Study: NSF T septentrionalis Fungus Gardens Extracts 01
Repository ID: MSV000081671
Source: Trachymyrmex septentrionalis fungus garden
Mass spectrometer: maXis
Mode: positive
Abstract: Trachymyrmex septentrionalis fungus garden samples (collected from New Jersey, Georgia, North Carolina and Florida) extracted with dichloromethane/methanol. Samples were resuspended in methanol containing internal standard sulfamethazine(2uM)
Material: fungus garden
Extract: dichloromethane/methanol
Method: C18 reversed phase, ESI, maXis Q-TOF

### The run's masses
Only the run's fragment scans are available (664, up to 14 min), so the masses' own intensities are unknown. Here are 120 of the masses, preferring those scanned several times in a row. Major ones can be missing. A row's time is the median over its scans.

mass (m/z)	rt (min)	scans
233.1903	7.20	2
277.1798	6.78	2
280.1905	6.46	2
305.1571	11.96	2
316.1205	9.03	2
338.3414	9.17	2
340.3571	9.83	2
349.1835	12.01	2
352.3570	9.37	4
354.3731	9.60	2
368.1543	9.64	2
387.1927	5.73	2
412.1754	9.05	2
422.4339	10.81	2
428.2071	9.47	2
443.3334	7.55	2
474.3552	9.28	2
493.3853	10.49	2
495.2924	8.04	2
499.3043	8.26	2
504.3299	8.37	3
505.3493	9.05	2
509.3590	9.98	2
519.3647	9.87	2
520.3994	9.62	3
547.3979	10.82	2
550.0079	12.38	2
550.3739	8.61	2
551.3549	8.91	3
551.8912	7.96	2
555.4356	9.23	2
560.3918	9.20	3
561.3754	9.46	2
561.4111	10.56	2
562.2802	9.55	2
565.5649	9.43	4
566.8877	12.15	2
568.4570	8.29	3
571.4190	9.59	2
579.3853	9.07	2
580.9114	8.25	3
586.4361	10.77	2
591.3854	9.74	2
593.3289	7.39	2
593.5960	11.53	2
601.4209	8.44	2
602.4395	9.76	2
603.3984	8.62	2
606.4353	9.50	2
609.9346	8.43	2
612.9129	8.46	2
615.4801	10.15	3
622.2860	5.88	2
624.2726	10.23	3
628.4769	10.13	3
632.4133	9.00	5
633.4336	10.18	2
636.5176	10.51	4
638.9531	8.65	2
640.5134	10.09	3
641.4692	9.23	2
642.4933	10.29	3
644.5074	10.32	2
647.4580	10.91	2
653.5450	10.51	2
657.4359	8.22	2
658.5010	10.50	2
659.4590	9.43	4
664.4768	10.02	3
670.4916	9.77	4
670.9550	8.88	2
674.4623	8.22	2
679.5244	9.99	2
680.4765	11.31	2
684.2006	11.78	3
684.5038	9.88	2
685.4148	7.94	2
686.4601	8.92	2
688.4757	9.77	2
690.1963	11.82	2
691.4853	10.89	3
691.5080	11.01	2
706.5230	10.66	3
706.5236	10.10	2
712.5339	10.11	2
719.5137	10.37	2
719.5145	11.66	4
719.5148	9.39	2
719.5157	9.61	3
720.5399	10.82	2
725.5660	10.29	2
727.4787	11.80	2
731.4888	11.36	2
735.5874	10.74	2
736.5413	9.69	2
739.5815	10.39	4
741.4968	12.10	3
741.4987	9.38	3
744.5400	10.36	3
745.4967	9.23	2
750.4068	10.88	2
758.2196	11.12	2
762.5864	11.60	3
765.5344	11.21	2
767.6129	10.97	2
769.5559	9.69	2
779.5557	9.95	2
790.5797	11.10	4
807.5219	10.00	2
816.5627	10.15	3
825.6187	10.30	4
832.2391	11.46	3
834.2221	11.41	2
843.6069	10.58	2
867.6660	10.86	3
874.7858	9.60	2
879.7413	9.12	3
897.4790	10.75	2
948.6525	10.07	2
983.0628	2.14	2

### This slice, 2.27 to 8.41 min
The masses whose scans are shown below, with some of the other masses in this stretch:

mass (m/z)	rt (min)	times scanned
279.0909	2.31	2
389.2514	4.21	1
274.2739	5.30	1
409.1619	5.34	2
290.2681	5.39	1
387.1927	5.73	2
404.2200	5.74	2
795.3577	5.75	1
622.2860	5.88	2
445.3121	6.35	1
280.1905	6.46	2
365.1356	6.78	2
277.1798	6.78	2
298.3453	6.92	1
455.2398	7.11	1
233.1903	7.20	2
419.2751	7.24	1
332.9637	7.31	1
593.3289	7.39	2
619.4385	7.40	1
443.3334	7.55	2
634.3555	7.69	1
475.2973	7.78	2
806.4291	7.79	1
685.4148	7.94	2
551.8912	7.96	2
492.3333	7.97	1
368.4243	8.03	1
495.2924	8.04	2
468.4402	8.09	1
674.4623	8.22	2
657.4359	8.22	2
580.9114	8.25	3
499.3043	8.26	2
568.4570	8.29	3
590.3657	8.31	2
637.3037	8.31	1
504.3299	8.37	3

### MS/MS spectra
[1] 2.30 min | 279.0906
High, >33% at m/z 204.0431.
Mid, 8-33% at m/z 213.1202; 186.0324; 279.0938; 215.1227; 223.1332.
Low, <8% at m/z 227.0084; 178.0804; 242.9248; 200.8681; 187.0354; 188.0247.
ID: Best ion formula, uncertain: C12H15N4O2S+. Much of the strong signal is not assigned to this ion.

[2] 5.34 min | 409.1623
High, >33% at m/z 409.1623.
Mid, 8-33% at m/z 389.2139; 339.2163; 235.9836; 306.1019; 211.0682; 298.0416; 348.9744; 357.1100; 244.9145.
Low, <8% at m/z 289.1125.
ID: Best ion formula, uncertain: C22H26NaO6+. A better scan would help confirm this.

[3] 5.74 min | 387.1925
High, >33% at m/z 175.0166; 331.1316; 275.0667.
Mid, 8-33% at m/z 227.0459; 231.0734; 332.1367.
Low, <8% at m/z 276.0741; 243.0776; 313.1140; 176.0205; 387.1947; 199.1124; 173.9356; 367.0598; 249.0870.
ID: Fragments: 331.1316 C15H24O6P+, 275.0667 C11H16O6P+, 243.0776 C11H16O4P+, 227.0459 C10H12O4P+. Best ion formula, uncertain: C19H32O6P+. Confidence 0.66.
Structure candidates for C19H31O6P [M+H]+, most likely first:
CC(C)(C)c1ccc(OP2(=O)OCC(CO)(CO)CO2)c(C(C)(C)C)c1 (in silico), p=18%
something else, p=82%

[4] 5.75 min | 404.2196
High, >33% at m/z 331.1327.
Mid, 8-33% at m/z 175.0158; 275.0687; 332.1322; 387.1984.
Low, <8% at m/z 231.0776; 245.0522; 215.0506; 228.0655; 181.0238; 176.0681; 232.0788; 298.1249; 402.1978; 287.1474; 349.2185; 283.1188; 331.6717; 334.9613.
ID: Reads as metal adduct ion. Confidence 0.57.

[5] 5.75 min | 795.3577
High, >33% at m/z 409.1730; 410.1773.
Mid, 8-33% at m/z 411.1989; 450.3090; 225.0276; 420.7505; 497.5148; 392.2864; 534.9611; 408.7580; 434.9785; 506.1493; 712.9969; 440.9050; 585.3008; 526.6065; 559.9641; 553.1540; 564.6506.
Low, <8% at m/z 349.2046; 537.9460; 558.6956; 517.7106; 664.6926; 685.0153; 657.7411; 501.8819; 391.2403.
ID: Assigned ions: 392.2864 C20H39N3NaO3+, 349.2046 C12H30N4NaO6+, 225.0276 C10H6N2NaO3+. Best ion formula, uncertain: C42H52N4NaO10+. Confidence 0.59.

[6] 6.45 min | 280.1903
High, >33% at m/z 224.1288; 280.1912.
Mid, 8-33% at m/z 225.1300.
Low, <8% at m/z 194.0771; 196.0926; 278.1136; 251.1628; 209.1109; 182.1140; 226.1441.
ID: Neutral losses: C4H8 to 224.1288. Likely formula C16H25NO3 ([M+H]+, ion C16H26NO3+). A better scan would help confirm this. Confidence 0.72.

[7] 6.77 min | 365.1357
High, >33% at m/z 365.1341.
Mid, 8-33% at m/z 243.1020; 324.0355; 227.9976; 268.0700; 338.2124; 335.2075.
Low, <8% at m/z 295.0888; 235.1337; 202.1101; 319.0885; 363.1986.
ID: Fragment formulas: 243.1020 C15H15O3+, 235.1337 C14H19O3+. Best ion formula, uncertain: C20H22NaO5+.

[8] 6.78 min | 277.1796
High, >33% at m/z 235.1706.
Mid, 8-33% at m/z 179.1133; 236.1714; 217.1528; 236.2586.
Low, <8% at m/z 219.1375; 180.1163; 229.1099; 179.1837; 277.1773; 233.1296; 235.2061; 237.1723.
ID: Ion formula C17H25O3+; adduct and structure open. A better scan would help confirm this.

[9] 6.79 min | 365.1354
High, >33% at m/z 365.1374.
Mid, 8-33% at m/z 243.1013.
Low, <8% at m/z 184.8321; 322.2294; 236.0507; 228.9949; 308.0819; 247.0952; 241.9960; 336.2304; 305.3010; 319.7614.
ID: Fragments: 247.0952 C14H15O4+, 243.1013 C15H15O3+. Best ion formula, uncertain: C20H22NaO5+.

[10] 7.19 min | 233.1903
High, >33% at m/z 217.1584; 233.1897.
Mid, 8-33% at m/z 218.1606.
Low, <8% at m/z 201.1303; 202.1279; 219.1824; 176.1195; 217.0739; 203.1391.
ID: Best ion formula, uncertain: C16H25O+. Confidence 0.61.

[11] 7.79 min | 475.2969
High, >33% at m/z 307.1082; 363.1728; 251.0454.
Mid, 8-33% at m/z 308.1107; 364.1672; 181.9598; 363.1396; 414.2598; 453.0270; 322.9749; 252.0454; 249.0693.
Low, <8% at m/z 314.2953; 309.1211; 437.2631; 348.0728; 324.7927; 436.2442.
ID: Fragment formulas: 363.1728 C20H28O4P+, 307.1082 C16H20O4P+, 251.0454 C12H12O4P+. Likely formula C28H43O4P ([M+H]+, ion C28H44O4P+). Confidence 0.87.

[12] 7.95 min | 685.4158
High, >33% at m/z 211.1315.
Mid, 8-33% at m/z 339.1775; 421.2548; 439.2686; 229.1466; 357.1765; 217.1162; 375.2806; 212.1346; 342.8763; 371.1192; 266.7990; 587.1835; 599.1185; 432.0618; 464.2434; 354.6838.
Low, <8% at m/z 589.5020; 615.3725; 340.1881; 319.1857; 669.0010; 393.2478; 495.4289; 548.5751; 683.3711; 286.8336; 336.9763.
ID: Best ion formula, uncertain: C36H61O12+. A better scan would help confirm this.

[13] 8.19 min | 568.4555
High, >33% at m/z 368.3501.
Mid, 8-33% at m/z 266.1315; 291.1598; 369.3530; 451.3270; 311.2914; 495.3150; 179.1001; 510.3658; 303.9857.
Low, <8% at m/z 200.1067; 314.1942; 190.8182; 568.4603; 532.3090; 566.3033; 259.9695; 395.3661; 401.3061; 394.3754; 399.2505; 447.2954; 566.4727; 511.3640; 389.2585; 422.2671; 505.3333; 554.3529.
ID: Best ion formula, uncertain: C33H62NO6+. A better scan would help confirm this.

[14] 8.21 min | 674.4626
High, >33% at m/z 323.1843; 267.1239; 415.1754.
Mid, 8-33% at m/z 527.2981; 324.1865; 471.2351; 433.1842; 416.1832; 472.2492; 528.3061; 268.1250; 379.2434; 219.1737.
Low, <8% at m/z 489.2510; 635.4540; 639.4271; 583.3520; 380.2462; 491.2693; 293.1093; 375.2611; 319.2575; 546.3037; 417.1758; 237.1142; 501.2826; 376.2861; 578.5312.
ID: Assigned product ions: 635.4540 C37H63O8+, 433.1842 C23H29O8+, 323.1843 C18H27O5+, 219.1737 C15H23O+. Best ion formula, uncertain: C39H64NO8+. Confidence 0.78.

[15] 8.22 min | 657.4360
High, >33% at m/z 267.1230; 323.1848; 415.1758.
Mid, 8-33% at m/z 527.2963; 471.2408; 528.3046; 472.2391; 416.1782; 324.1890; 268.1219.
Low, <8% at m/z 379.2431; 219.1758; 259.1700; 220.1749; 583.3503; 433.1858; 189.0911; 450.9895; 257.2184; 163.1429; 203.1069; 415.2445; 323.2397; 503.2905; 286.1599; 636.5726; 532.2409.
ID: Tentatively CC(C)(C)c1cc(CCC(=O)OCC(CO)(CO)COC(=O)CCc2cc(C(C)(C)C)c(O)c(C(C)(C)C)c2)cc(C(C)(C)C)c1O (C39H60O8, [M+H]+). A better scan would help confirm this. Confidence 0.52.
Structure candidates for C39H60O8 [M+H]+, most likely first:
CC(C)(C)c1cc(CCC(=O)OCC(CO)(CO)COC(=O)CCc2cc(C(C)(C)C)c(O)c(C(C)(C)C)c2)cc(C(C)(C)C)c1O, p=52%
something else, p=48%

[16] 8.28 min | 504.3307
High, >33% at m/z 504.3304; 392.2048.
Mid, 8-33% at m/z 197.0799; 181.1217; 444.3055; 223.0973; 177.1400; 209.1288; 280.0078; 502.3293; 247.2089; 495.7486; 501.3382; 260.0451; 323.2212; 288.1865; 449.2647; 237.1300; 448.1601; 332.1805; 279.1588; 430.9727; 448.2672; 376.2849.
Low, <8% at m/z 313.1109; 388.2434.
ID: Neutral losses: C4H8 to 448.2672. Assigned ions: 392.2048 C21H30NO6+, 223.0973 C12H15O4+, 197.0799 C10H13O4+, 181.1217 C11H17O2+. Best ion formula, uncertain: C29H46NO6+.

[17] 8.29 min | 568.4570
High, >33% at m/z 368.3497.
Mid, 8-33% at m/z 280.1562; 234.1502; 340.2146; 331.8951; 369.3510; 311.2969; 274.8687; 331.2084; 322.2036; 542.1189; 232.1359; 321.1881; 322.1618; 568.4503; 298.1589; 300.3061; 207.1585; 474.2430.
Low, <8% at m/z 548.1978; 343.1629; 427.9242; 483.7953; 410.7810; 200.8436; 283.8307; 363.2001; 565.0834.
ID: Best ion formula, uncertain: C33H62NO6+. A better scan would help confirm this.

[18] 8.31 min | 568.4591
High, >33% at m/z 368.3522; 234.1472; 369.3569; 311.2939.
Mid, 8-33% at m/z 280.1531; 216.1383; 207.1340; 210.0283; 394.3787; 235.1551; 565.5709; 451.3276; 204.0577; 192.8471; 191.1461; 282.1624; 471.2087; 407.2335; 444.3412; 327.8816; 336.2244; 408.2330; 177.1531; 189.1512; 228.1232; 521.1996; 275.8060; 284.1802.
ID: Best ion formula, uncertain: C33H62NO6+. A better scan would help confirm this.

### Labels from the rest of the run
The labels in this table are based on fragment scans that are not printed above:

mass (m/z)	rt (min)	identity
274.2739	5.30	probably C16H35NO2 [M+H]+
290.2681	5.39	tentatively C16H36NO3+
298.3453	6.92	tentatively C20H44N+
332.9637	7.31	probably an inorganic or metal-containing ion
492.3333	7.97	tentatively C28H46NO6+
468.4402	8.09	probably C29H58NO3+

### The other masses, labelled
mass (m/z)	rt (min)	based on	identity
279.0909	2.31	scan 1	tentatively C12H15N4O2S+ (the spectrum may be mixed)
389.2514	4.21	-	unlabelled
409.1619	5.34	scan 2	tentatively C22H26NaO6+
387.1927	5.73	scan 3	tentatively C19H32O6P+
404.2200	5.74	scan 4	probably a metal adduct ion
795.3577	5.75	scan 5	tentatively C42H52N4NaO10+
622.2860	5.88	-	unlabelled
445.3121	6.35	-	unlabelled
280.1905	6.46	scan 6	probably C16H25NO3 [M+H]+
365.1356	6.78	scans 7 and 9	tentatively C20H22NaO5+
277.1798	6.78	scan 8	probably C17H25O3+
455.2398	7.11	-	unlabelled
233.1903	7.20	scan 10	tentatively C16H25O+
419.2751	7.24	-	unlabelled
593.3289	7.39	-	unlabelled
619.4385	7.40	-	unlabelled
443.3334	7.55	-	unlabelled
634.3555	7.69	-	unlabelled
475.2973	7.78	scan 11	probably C28H43O4P [M+H]+
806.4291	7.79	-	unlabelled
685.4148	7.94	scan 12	tentatively C36H61O12+
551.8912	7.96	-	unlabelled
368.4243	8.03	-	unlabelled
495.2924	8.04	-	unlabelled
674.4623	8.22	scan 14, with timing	probably [M+NH4]+ of the molecule that gives 657.4359 (C39H60O8), usually a lab contaminant
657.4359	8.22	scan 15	tentatively CC(C)(C)c1cc(CCC(=O)OCC(CO)(CO)COC(=O)CCc2cc(C(C)(C)C)c(O)c(C(C)(C)C)c2)cc(C(C)(C)C)c1O, C39H60O8 [M+H]+, usually a lab contaminant
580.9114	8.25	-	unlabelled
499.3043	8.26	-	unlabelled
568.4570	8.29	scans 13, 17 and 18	tentatively C33H62NO6+
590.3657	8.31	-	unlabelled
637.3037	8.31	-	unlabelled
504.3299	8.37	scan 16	tentatively C29H46NO6+

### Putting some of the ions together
- At 8.22 min, 2 masses probably come from one molecule, tentatively CC(C)(C)c1cc(CCC(=O)OCC(CO)(CO)COC(=O)CCc2cc(C(C)(C)C)c(O)c(C(C)(C)C)c2)cc(C(C)(C)C)c1O (C39H60O8), usually a lab contaminant: 657.4359 [M+H]+ and 674.4623 [M+NH4]+.